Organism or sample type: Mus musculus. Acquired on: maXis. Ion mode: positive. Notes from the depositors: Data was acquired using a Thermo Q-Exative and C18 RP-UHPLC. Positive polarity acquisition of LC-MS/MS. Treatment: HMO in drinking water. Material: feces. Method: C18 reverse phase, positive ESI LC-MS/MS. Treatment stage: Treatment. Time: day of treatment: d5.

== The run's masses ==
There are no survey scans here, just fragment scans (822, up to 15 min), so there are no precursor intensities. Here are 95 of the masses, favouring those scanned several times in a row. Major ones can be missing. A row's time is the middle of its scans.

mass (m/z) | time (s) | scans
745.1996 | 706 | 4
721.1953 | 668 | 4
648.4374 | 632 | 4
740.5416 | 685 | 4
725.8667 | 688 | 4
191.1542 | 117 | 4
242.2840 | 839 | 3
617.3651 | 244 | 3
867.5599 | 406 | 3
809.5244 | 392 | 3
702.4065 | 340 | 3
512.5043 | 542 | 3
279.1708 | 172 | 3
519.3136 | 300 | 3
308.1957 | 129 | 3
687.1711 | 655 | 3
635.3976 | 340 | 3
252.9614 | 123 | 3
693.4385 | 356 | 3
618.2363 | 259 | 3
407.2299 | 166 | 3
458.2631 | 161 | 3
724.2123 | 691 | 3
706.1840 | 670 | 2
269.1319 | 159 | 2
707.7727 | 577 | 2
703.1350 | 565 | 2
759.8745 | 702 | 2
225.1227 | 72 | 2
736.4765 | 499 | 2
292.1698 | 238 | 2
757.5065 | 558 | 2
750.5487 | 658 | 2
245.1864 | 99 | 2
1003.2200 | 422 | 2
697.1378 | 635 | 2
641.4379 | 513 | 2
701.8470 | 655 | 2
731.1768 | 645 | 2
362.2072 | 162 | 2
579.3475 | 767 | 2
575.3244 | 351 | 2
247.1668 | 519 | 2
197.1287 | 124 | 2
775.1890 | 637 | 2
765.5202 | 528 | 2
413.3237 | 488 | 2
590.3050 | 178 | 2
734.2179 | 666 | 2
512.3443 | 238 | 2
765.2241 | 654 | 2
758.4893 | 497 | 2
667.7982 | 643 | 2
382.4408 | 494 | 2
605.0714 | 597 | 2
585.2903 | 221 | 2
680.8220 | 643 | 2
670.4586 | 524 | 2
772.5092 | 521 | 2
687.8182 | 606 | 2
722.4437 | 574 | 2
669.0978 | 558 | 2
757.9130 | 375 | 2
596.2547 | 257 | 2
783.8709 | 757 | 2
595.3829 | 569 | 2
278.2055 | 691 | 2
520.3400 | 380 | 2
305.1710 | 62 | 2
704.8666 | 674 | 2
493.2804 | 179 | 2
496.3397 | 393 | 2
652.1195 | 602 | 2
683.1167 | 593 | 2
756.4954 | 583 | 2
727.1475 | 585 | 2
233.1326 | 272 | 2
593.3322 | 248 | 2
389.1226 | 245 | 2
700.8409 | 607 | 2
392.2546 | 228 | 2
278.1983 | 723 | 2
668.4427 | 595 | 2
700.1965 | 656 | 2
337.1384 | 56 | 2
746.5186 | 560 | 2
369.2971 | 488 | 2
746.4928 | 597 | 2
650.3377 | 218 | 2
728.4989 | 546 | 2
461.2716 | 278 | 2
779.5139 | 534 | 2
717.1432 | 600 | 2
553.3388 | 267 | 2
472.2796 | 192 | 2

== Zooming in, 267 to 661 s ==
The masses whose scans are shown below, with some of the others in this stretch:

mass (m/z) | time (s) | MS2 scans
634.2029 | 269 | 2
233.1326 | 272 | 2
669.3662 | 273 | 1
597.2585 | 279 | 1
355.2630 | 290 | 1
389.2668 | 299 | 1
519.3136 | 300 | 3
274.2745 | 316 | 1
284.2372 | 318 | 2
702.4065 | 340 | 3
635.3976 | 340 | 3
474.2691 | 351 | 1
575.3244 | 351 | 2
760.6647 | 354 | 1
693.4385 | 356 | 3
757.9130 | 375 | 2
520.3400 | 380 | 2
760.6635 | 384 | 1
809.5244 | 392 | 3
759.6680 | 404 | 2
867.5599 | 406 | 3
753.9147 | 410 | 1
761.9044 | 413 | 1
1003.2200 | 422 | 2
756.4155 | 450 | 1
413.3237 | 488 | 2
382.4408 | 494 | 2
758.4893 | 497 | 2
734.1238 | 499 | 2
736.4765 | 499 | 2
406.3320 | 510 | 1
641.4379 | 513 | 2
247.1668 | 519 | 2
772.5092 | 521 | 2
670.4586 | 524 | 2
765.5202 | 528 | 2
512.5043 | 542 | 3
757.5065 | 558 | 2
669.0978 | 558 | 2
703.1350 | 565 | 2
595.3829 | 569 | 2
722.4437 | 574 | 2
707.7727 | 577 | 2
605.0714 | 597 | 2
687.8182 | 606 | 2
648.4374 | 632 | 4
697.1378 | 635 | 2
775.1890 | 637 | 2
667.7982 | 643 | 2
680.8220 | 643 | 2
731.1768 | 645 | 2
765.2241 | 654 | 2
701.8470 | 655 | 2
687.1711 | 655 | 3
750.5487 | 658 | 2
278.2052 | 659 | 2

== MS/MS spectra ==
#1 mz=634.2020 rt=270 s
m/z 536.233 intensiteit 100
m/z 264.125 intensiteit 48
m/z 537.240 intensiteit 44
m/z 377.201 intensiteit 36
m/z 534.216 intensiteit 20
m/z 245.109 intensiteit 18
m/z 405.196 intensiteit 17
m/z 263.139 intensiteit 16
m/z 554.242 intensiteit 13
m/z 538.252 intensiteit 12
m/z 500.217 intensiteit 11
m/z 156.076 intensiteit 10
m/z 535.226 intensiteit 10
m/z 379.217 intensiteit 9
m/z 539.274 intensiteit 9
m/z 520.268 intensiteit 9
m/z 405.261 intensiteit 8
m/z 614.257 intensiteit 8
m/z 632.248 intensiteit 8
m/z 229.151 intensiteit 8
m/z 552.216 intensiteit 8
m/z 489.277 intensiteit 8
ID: Precursor loses SO3 to 554.242. By mass alone: 156.076 C6H10N3O2+. No formula scored well. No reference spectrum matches.

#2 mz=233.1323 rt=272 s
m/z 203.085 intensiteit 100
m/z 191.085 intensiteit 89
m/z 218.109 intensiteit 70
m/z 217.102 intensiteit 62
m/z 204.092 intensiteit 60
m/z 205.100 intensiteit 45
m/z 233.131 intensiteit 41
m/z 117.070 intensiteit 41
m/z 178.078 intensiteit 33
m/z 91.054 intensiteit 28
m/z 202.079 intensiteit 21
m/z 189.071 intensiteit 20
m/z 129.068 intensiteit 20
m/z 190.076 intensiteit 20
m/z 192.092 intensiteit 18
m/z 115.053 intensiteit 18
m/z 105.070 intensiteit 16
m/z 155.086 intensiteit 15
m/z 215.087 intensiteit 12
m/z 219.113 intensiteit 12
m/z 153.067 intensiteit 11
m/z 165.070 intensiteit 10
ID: Composition C18H17+; not identified further. Estimated probability 1.00.
Peaks: 233.131: precursor; 218.109: C17H14+•; 217.102: C17H13+ loss of CH4; 205.100: C16H13+ loss of C2H4; 204.092: C16H12+•; 203.085: C16H11+ loss of C2H6; 192.092: C15H12+•; 191.085: C15H11+ loss of C3H6; 178.078: C14H10+•; 165.070: C13H9+ loss of C5H8; 155.086: C12H11+ loss of C6H6; 117.070: C9H9+; 115.053: C9H7+; 105.070: C8H9+; 91.054: C7H7+

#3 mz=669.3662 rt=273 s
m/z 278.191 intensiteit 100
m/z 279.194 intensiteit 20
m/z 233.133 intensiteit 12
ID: Composition C42H50N2NaO4+; not identified further. Estimated probability 0.91.
Peaks: 278.191: C20H24N+; 233.133: C18H17+
Structure candidates for C21H25NO2 [2M+Na]+, most likely first: CN(C)CCCC1(OC=O)c2ccccc2CCc2ccccc21 (in silico), p=15%; not listed, p=85%

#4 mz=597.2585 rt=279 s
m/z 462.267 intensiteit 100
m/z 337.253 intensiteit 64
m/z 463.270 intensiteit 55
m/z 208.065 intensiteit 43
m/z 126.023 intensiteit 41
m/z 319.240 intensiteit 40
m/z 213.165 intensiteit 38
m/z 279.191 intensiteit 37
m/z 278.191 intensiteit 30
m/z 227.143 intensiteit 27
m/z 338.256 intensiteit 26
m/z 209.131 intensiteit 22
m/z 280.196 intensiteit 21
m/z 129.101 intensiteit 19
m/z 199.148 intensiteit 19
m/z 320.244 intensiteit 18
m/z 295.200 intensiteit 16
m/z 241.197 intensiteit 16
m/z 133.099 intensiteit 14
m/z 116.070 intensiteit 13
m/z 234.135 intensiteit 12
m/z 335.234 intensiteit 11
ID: By mass alone: 116.070 C5H10NO2+. No formula scored well. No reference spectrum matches.

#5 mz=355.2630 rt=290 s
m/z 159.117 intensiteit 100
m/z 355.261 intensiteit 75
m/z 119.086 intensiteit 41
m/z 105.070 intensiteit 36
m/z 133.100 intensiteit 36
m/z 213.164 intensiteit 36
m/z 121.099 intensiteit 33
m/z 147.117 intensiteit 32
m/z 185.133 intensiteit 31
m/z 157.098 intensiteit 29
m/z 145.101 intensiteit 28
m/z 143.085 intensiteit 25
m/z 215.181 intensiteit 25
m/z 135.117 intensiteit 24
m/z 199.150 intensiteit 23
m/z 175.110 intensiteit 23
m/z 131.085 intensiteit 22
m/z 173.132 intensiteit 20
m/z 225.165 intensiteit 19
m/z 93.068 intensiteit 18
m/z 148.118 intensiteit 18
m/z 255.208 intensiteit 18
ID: Composition C24H35O2+; not identified further. Estimated probability 0.99. Likely class: Steroids and steroid derivatives.
Peaks: 355.261: precursor; 225.165: C17H21+; 213.164: C16H21+; 185.133: C14H17+; 175.110: C12H15O+; 173.132: C13H17+; 159.117: C12H15+; 147.117: C11H15+; 145.101: C11H13+; 143.085: C11H11+; 135.117: C10H15+; 133.100: C10H13+; 131.085: C10H11+; 119.086: C9H11+; 105.070: C8H9+

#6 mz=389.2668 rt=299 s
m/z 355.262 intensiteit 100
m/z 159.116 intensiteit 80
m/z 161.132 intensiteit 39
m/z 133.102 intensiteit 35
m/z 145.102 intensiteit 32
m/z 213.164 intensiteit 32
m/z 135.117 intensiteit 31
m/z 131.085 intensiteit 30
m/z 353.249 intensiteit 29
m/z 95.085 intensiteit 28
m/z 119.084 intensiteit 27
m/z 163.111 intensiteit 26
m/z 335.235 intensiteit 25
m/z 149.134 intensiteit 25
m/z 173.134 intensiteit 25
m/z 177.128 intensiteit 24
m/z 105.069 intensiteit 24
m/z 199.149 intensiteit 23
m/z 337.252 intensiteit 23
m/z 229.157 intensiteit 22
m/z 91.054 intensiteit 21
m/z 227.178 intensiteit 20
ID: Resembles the [M+H-2H2O]+ spectrum of 3a,4b,7a-trihydroxy-5b-cholanoic acid (CC(CCC(=O)O)C1CCC2C3C(O)CC4C(O)C(O)CCC4(C)C3CCC12C, m/z 373.2737); the precursor differs by +O. 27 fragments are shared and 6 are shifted. That gives C24H37O4+. The link is tentative.
Peaks: 353.249: C24H33O2+ loss of 2 H2O; 335.235: C24H31O+ loss of 3 H2O; 229.157: C16H21O+; 227.178: C17H23+; 213.164: C16H21+; 199.149: C15H19+; 177.128: C12H17O+; 163.111: C11H15O+; 161.132: C12H17+; 159.116: C12H15+; 135.117: C10H15+; 133.102: C10H13+; 131.085: C10H11+; 95.085: C7H11+

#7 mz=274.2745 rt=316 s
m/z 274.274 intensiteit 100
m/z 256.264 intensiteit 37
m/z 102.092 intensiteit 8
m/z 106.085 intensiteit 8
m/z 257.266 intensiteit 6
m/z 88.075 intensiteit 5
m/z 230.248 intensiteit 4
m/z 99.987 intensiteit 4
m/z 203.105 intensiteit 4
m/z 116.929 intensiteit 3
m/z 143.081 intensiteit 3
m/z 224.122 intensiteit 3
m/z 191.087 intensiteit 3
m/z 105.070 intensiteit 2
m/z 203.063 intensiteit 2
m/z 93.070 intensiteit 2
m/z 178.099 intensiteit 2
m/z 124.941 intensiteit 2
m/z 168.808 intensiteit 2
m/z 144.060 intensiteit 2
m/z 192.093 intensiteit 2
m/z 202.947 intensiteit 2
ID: Composition C16H36NO2+; not identified further. Estimated probability 0.96.
Peaks: 274.274: precursor; 256.264: C16H34NO+ loss of H2O; 230.248: C14H32NO+ loss of C2H4O; 106.085: C4H12NO2+; 102.092: C5H12NO+; 93.070: C7H9+; 88.075: C4H10NO+
Structure candidates, most likely first: Palmitic acid, CCCCCCCCCCCCCCCC(=O)O as [M+NH4]+, p=26%; Lauryldiethanolamine, CCCCCCCCCCCCN(CCO)CCO as [M+H]+, p=11%; not listed, p=63%

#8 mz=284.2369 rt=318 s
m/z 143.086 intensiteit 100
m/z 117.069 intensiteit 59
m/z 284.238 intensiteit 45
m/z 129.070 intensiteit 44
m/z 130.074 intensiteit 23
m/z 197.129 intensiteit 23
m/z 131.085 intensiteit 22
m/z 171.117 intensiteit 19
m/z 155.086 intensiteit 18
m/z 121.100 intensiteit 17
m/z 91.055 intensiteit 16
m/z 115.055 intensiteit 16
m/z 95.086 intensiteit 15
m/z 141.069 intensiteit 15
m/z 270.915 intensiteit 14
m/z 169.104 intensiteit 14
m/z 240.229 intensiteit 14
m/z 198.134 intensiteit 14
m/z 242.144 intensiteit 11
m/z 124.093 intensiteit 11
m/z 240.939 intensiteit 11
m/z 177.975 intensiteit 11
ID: Composition C20H30N+; not identified further. Estimated probability 0.95.
Peaks: 284.238: precursor; 171.117: C13H15+; 155.086: C12H11+; 143.086: C11H11+; 141.069: C11H9+; 131.085: C10H11+; 129.070: C10H9+; 117.069: C9H9+; 115.055: C9H7+; 95.086: C7H11+; 91.055: C7H7+

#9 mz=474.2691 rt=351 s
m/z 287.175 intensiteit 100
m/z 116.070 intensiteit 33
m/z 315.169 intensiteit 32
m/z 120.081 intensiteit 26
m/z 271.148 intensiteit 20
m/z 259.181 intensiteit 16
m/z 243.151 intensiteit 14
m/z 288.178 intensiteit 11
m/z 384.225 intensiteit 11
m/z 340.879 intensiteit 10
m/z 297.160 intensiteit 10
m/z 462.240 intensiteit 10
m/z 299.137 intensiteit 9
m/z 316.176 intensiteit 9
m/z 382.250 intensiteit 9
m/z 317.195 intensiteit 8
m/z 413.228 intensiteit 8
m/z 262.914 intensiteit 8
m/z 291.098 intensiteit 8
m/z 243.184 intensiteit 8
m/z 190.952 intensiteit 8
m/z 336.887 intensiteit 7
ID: By mass alone: 120.081 C8H10N+, 116.070 C5H10NO2+. Often a marker: 120.081 (phenylalanine immonium); isomers are possible. No formula scored well. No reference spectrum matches.

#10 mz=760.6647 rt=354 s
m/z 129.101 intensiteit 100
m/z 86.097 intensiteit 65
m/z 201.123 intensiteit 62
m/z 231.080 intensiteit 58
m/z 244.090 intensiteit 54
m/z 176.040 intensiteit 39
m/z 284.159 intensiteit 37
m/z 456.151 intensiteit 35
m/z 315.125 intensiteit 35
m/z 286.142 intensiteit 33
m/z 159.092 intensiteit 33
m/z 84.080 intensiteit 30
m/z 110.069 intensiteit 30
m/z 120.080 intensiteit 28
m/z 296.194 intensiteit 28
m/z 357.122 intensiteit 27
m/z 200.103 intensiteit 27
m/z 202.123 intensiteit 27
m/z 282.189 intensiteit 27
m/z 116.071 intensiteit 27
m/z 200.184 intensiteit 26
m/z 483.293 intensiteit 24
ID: By mass alone: 120.080 C8H10N+, 116.071 C5H10NO2+, 86.097 C5H12N+, 84.080 C5H10N+. Often a marker: 120.080 (phenylalanine immonium), 86.097 (leucine or isoleucine immonium), 84.080 (lysine or pipecolate immonium); isomers are possible. No formula scored well. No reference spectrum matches.

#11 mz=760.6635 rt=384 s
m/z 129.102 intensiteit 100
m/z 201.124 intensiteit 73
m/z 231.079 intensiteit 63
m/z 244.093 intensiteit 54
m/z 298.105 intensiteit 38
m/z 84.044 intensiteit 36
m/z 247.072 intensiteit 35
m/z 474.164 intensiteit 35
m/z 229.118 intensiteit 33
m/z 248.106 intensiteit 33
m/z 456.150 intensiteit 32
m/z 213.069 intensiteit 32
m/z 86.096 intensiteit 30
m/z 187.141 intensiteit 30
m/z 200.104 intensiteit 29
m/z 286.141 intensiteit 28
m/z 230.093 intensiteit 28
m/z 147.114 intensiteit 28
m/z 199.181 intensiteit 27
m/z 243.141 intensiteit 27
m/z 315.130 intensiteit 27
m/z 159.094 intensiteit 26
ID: By mass alone: 86.096 C5H12N+, 84.044 C4H6NO+. Often a marker: 86.096 (leucine or isoleucine immonium), 84.044 (glutamate or glutamine fragment); isomers are possible. No formula scored well. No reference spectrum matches.

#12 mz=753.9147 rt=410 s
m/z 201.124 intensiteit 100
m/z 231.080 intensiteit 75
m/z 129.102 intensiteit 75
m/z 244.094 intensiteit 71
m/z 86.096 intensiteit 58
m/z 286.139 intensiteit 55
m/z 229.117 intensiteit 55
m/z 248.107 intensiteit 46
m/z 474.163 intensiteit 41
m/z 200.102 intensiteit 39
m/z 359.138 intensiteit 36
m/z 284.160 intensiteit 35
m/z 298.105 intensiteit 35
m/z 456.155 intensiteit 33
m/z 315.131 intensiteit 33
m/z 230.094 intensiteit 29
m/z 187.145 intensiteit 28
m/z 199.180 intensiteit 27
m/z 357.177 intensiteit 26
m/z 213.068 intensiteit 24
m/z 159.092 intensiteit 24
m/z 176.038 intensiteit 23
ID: By mass alone: 86.096 C5H12N+. Often a marker: 86.096 (leucine or isoleucine immonium); isomers are possible. No formula scored well. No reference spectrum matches.

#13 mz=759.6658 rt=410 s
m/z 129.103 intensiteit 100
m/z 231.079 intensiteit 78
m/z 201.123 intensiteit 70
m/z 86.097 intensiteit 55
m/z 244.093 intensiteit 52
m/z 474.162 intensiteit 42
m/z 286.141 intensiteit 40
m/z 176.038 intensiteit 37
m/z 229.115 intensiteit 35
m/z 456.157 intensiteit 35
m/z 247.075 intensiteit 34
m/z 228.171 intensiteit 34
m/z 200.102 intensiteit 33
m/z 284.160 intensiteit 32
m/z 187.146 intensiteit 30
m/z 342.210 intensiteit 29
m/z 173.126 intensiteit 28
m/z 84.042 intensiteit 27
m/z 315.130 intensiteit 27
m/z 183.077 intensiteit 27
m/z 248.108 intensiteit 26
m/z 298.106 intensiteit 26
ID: By mass alone: 129.103 C6H13N2O+, 86.097 C5H12N+. Often a marker: 86.097 (leucine or isoleucine immonium); isomers are possible. No formula scored well. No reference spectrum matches.

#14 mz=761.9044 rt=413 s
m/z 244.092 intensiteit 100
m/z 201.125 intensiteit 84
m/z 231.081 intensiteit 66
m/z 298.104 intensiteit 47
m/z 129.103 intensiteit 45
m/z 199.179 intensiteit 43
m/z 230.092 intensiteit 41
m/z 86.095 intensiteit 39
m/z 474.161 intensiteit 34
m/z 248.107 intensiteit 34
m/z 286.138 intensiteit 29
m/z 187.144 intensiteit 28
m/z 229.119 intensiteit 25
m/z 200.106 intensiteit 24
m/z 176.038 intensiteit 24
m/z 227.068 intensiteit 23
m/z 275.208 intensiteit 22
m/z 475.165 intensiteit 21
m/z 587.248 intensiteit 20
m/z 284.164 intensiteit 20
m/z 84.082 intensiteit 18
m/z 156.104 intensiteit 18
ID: By mass alone: 129.103 C6H13N2O+, 86.095 C5H12N+. Often a marker: 86.095 (leucine or isoleucine immonium); isomers are possible. No formula scored well. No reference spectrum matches.

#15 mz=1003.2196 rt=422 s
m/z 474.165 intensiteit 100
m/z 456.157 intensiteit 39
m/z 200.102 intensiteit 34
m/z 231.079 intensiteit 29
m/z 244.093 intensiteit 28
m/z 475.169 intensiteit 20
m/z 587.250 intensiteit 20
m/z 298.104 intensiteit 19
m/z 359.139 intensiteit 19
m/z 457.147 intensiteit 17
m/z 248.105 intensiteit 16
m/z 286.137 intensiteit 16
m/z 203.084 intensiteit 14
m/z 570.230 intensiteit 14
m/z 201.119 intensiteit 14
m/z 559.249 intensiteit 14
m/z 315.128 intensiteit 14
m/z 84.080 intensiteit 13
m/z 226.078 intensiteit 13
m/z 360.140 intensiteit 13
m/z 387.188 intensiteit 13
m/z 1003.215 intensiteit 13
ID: By mass alone: 84.080 C5H10N+. No formula scored well. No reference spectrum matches.

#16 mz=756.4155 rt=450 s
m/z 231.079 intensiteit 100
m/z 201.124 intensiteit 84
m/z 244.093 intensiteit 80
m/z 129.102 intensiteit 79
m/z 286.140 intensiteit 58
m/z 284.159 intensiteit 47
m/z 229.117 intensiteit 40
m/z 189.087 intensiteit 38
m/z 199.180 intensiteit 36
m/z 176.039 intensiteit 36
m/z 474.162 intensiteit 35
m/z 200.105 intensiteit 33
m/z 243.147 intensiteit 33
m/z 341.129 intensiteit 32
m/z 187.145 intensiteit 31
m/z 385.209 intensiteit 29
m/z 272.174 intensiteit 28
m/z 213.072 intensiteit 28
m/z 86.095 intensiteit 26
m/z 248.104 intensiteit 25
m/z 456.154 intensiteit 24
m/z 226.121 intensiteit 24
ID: By mass alone: 86.095 C5H12N+. Often a marker: 86.095 (leucine or isoleucine immonium); isomers are possible. No formula scored well. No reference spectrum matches.

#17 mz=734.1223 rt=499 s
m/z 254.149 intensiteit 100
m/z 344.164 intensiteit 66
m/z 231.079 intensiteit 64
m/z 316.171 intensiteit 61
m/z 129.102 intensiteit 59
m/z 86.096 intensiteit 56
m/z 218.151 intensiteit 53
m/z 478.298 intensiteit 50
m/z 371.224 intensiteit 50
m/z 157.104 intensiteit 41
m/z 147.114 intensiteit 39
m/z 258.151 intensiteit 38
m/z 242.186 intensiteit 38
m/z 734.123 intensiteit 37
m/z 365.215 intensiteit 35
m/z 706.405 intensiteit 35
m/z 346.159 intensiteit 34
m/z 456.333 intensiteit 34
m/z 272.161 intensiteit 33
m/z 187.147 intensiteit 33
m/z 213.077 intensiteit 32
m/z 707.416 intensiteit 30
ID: By mass alone: 86.096 C5H12N+. Often a marker: 86.096 (leucine or isoleucine immonium); isomers are possible. No formula scored well. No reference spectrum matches.

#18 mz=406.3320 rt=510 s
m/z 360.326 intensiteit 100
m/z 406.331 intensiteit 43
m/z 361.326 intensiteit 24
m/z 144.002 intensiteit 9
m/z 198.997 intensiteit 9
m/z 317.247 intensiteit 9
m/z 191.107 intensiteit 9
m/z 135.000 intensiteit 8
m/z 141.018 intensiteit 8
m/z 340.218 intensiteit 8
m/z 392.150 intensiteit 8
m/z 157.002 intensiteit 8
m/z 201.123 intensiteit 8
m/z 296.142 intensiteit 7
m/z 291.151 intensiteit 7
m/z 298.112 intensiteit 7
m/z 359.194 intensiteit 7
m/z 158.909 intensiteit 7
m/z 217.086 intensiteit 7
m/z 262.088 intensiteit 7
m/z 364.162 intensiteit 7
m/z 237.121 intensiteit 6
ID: Composition C25H44NO3+; not identified further. Estimated probability 0.94.
Peaks: 406.331: precursor; 360.326: C24H42NO+ loss of CH2O2; 317.247: C21H33O2+ loss of C4H11NO; 191.107: C12H15O2+

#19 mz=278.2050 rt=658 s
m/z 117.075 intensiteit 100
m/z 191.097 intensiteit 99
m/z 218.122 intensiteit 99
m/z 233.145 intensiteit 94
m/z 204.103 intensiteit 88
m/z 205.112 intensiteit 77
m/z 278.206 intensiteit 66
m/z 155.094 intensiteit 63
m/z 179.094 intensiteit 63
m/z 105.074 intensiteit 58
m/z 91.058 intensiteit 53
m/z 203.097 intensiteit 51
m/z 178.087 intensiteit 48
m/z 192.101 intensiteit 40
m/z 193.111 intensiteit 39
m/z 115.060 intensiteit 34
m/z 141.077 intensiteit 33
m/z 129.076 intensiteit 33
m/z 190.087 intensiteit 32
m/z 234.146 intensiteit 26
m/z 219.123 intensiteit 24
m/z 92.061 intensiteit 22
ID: No formula scored well. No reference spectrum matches.

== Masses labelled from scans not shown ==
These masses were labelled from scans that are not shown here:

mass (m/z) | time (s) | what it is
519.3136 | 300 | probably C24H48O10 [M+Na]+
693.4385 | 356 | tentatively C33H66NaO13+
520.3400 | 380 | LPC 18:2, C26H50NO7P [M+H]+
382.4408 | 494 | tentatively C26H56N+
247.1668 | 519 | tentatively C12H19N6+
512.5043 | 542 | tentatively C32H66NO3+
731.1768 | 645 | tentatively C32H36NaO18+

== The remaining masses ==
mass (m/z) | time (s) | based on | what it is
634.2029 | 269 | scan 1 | unlabelled
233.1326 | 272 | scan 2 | C18H17+
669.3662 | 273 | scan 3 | C42H50N2NaO4+
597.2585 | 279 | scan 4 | unlabelled
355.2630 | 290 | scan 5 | C24H35O2+
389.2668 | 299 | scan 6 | C24H37O4+
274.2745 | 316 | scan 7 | C16H36NO2+
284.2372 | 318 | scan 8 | C20H30N+
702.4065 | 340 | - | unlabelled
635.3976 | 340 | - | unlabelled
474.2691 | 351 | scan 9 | unlabelled
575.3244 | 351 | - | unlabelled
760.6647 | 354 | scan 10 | unlabelled
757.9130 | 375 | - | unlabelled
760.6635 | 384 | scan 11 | unlabelled
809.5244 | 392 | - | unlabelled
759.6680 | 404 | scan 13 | unlabelled
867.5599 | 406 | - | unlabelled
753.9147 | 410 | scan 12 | unlabelled
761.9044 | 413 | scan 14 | unlabelled
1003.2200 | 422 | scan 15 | unlabelled
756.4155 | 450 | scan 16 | unlabelled
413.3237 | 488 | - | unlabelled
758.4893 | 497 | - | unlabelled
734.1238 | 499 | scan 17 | unlabelled
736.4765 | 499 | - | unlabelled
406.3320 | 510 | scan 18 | C25H44NO3+
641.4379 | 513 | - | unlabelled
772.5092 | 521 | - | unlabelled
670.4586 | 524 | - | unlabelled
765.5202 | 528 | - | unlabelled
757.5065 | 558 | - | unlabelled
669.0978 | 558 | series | probably a PEG-type polymer or detergent, one of a series 44.026 Da apart in neutral mass
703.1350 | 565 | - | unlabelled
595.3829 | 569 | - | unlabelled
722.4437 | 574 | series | probably a PEG-type polymer or detergent, one of a series 44.026 Da apart in neutral mass
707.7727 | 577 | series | probably a PEG-type polymer or detergent, one of a series 44.026 Da apart in neutral mass
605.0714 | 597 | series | probably a PEG-type polymer or detergent, one of a series 44.026 Da apart in neutral mass
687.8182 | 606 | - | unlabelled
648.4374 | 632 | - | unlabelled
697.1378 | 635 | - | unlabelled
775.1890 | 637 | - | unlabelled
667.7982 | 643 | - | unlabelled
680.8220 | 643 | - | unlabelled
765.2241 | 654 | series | probably a PEG-type polymer or detergent, one of a series 44.026 Da apart in neutral mass
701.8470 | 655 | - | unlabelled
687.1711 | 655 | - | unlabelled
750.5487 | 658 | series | probably a PEG-type polymer or detergent, one of a series 44.026 Da apart in neutral mass
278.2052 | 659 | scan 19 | unlabelled